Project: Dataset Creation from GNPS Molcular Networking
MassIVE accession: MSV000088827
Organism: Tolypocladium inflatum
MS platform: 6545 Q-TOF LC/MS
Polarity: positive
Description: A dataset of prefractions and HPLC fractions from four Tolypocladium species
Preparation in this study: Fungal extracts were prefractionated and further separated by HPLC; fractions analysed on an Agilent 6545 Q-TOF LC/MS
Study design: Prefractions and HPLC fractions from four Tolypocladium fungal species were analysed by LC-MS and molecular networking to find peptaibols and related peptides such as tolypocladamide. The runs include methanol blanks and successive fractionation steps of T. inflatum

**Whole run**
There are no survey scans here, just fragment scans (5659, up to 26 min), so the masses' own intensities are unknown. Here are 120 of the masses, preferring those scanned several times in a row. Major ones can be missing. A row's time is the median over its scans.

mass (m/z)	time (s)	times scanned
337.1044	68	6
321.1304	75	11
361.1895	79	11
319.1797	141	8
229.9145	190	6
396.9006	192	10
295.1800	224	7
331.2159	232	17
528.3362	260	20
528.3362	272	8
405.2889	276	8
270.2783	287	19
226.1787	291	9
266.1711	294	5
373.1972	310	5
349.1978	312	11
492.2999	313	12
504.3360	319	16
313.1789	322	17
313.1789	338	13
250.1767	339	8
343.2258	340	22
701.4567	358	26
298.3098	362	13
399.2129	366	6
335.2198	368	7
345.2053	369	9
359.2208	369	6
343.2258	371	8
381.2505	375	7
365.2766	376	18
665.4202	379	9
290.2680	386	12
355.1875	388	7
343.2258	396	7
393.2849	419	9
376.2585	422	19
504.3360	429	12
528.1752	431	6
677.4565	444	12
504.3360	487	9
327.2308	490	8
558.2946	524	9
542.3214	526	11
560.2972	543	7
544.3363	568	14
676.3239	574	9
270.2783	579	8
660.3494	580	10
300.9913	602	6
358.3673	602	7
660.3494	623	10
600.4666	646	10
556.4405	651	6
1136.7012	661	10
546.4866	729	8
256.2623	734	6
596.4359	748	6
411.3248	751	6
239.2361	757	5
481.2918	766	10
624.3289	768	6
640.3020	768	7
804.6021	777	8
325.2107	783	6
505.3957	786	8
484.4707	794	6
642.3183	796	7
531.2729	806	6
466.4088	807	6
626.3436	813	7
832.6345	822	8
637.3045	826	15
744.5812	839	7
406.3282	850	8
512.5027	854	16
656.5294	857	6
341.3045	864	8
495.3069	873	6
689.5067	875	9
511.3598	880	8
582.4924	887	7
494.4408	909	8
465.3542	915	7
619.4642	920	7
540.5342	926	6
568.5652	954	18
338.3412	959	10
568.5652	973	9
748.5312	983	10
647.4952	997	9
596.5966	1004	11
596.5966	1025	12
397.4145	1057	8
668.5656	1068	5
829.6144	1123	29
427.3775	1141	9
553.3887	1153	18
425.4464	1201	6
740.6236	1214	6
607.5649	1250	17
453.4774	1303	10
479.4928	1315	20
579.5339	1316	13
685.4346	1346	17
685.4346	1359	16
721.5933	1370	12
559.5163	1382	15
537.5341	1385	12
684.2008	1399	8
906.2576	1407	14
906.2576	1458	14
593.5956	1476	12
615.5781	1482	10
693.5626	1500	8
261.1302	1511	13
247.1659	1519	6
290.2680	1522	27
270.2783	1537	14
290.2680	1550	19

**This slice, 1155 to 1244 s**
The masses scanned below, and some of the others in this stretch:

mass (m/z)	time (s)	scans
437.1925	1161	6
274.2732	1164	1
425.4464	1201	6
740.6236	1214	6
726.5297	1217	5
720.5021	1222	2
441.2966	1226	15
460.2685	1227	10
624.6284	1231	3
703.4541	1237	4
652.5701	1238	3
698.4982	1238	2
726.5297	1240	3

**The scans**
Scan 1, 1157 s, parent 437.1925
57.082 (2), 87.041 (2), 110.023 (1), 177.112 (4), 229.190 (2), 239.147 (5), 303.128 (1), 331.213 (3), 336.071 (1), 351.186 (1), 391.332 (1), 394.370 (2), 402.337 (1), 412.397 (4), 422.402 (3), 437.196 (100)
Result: Tentative composition C24H30NaO6+. This scan alone may not settle the call.

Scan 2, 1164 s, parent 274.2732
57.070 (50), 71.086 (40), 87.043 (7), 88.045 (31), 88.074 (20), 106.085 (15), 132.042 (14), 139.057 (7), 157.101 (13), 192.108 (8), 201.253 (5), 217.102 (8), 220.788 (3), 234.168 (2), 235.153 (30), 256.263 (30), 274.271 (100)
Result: Losses from the precursor: H2O to 256.263. Small ions: 71.086 C5H11+, 57.070 C4H9+.

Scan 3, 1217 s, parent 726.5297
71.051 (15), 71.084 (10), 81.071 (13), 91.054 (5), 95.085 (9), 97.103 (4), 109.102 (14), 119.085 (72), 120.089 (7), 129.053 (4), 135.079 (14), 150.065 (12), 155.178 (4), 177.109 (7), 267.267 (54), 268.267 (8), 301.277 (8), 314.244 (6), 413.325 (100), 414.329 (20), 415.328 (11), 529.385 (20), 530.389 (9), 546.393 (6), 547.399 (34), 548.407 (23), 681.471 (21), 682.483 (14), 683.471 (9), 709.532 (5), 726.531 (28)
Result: Small ions: 119.085 C9H11+, 109.102 C8H13+, 95.085 C7H11+, 91.054 C7H7+.

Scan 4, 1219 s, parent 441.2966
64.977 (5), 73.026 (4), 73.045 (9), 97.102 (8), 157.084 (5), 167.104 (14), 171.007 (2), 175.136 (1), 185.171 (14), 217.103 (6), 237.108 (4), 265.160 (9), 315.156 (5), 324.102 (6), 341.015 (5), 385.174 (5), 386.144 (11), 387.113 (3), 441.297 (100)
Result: [M+Na]+ of C26H42O4; a weak lead is Diisononyl phthalate, CC(C)CCCCCCOC(=O)c1ccccc1C(=O)OCCCCCCC(C)C or something close to it.

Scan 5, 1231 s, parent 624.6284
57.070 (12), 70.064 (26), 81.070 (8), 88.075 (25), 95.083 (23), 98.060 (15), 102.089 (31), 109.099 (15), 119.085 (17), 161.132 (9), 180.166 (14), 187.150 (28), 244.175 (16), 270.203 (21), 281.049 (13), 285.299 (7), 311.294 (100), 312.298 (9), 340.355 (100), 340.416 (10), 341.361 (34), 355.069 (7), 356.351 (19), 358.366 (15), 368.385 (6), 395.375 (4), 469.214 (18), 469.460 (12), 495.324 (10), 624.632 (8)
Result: Tentative composition C40H82NO3+.

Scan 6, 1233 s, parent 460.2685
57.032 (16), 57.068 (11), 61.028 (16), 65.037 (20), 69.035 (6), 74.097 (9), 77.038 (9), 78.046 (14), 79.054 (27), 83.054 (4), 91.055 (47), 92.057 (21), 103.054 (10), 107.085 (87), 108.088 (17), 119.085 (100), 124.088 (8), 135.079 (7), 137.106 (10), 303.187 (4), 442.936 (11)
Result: Small ions: 107.085 C8H11+, 91.055 C7H7+, 79.054 C6H7+, 77.038 C6H5+, 74.097 C4H12N+, 61.028 C2H5O2+.

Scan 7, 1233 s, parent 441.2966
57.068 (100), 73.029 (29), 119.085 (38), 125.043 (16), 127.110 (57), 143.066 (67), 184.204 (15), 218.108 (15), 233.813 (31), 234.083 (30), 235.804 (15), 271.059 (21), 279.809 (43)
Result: The ion is C26H42NaO4+. This ion alone may not settle the call. Much of the strong signal is not assigned to this ion.

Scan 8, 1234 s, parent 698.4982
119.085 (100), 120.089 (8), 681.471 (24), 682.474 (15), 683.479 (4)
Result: Ion C42H68NO7+, likely [M+NH4]+ of C42H64O7; structure open. Estimated probability 0.72.
Peaks: 119.085 C9H11+; 681.471 C42H65O7+ (NH3 lost)
Candidates for C42H64O7 [M+NH4]+, with the chance of each: CCCCCCCCCCCCCCCCCC(=O)OCC(O)C1OC(c2ccc(C)c(C)c2)OC2COC(c3ccc(C)c(C)c3)OC21: 33%; other: 67%

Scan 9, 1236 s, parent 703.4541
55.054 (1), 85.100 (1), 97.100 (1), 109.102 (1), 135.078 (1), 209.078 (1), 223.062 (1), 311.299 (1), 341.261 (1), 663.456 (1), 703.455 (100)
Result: Elutes with scan 8, and together they fit one molecule, C42H64O7, as [M+NH4]+ there and [M+Na]+ here. The ion is then C42H64NaO7+.

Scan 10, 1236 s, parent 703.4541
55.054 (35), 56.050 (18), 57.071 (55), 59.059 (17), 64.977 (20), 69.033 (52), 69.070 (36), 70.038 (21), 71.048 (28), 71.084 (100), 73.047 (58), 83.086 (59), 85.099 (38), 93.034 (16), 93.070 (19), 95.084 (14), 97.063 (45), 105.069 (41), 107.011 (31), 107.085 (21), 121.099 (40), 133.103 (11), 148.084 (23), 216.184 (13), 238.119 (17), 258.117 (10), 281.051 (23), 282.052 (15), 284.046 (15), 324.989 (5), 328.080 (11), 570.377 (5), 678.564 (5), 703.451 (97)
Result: Appears at about the same time as scan 8, and the two masses fit one molecule, C42H64O7, as [M+NH4]+ there and [M+Na]+ here. Going by this scan only: Small ions: 107.085 C8H11+, 93.070 C7H9+, 93.034 C6H5O+, 83.086 C6H11+, 69.070 C5H9+, 57.071 C4H9+, 56.050 C3H6N+, 55.054 C4H7+.

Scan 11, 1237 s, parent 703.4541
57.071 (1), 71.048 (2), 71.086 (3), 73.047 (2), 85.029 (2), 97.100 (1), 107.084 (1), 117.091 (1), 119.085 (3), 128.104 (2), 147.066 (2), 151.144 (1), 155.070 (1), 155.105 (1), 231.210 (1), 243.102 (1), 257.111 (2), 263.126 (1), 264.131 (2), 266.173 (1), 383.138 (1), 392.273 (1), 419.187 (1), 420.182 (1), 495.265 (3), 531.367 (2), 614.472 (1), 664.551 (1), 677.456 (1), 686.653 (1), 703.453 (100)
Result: Appears at about the same time as scan 8, and together they fit one molecule, C42H64O7, as [M+NH4]+ there and [M+Na]+ here. That would make the ion C42H64NaO7+.

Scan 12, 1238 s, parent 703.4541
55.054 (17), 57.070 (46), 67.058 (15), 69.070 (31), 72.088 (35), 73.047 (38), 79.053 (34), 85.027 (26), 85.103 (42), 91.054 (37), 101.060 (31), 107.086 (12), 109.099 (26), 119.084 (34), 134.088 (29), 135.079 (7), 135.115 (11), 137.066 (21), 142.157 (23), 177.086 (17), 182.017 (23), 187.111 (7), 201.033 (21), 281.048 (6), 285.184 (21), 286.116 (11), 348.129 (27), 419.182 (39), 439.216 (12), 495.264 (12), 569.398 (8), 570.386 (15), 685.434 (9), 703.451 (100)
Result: Appears at about the same time as scan 8, and the two masses fit one molecule, C42H64O7, as [M+NH4]+ there and [M+Na]+ here. So this ion is probably C42H64NaO7+.

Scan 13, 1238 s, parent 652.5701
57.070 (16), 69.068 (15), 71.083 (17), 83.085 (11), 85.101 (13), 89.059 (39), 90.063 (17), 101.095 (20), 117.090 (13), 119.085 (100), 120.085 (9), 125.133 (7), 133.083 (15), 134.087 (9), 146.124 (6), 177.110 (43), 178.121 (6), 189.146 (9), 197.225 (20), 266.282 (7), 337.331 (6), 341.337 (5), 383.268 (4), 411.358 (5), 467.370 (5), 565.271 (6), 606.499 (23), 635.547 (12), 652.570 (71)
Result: Losses from the precursor: NH3 to 635.547. Small ions: 125.133 C9H17+, 119.085 C9H11+, 85.101 C6H13+, 83.085 C6H11+, 57.070 C4H9+.

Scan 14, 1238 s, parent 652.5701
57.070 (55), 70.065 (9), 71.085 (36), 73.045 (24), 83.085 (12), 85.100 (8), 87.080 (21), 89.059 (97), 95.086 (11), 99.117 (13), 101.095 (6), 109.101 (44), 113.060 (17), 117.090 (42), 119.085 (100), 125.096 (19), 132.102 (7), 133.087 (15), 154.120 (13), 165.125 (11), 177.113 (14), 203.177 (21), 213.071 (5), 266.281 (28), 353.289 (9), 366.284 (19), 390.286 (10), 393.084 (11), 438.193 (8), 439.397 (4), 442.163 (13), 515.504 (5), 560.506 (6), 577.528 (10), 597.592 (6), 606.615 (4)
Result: Tentative composition C36H78NO8+. Estimated probability 0.57.
Peaks: 57.070 C4H9+; 71.085 C5H11+; 83.085 C6H11+; 87.080 C5H11O+; 95.086 C7H11+; 99.117 C7H15+; 109.101 C8H13+; 113.060 C6H9O2+; 119.085 C9H11+; 125.096 C8H13O+; 366.284 C18H40NO6+; 515.504 C32H67O4+ (C4H11NO4 lost)

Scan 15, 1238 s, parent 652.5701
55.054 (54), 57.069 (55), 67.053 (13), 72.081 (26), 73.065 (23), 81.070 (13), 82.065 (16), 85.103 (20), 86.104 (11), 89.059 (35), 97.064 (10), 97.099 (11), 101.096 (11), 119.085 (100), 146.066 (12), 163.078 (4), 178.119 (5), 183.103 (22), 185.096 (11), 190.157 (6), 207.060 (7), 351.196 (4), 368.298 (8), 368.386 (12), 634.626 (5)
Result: Small ions: 119.085 C9H11+, 101.096 C6H13O+, 89.059 C4H9O2+, 82.065 C5H8N+, 81.070 C6H9+, 73.065 C4H9O+, 72.081 C4H10N+, 55.054 C4H7+.

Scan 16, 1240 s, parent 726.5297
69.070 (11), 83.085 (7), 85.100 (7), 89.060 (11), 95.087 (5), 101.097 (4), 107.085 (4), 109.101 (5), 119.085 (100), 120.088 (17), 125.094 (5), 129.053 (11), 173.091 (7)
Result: Small ions: 89.060 C4H9O2+, 83.085 C6H11+, 69.070 C5H9+.

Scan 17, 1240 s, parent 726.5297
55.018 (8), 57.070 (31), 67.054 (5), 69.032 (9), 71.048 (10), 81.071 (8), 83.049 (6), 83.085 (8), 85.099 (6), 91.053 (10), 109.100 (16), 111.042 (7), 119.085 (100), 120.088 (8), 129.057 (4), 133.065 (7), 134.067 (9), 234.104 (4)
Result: Small ions: 83.085 C6H11+, 83.049 C5H7O+, 57.070 C4H9+, 55.018 C3H3O+.

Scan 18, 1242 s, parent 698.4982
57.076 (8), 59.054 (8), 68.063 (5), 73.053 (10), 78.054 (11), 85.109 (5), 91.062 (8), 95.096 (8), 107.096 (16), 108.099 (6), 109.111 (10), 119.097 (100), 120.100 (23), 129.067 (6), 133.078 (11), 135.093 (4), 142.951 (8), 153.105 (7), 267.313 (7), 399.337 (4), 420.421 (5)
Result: Tentative composition C42H68NO7+. This scan alone may not settle the call. Much of the strong signal is not assigned to this ion.

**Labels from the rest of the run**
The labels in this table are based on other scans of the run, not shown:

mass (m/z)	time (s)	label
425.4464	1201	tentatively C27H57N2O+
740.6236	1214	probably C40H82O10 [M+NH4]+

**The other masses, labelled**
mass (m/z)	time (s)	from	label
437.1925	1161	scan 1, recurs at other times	tentatively C24H30NaO6+ (perhaps background, or a peak's tail)
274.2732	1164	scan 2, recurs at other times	not assigned (perhaps background, or a peak's tail)
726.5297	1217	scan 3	not assigned
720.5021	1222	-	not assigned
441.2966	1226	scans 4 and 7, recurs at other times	tentatively Diisononyl phthalate or an isomer, C26H42O4 [M+Na]+, usually a lab contaminant (perhaps background, or a peak's tail)
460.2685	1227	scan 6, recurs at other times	not assigned (perhaps background, or a peak's tail)
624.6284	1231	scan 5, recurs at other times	tentatively C40H82NO3+ (perhaps background, or a peak's tail)
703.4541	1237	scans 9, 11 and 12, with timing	probably [M+Na]+ of the molecule that gives 698.4982 (C42H64O7)
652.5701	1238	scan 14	tentatively C36H78NO8+
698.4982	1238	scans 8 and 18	probably C42H64O7 [M+NH4]+
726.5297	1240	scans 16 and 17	not assigned

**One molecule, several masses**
- At 1238 s, 2 masses probably come from one molecule, C42H64O7: 698.4982 [M+NH4]+ and 703.4541 [M+Na]+.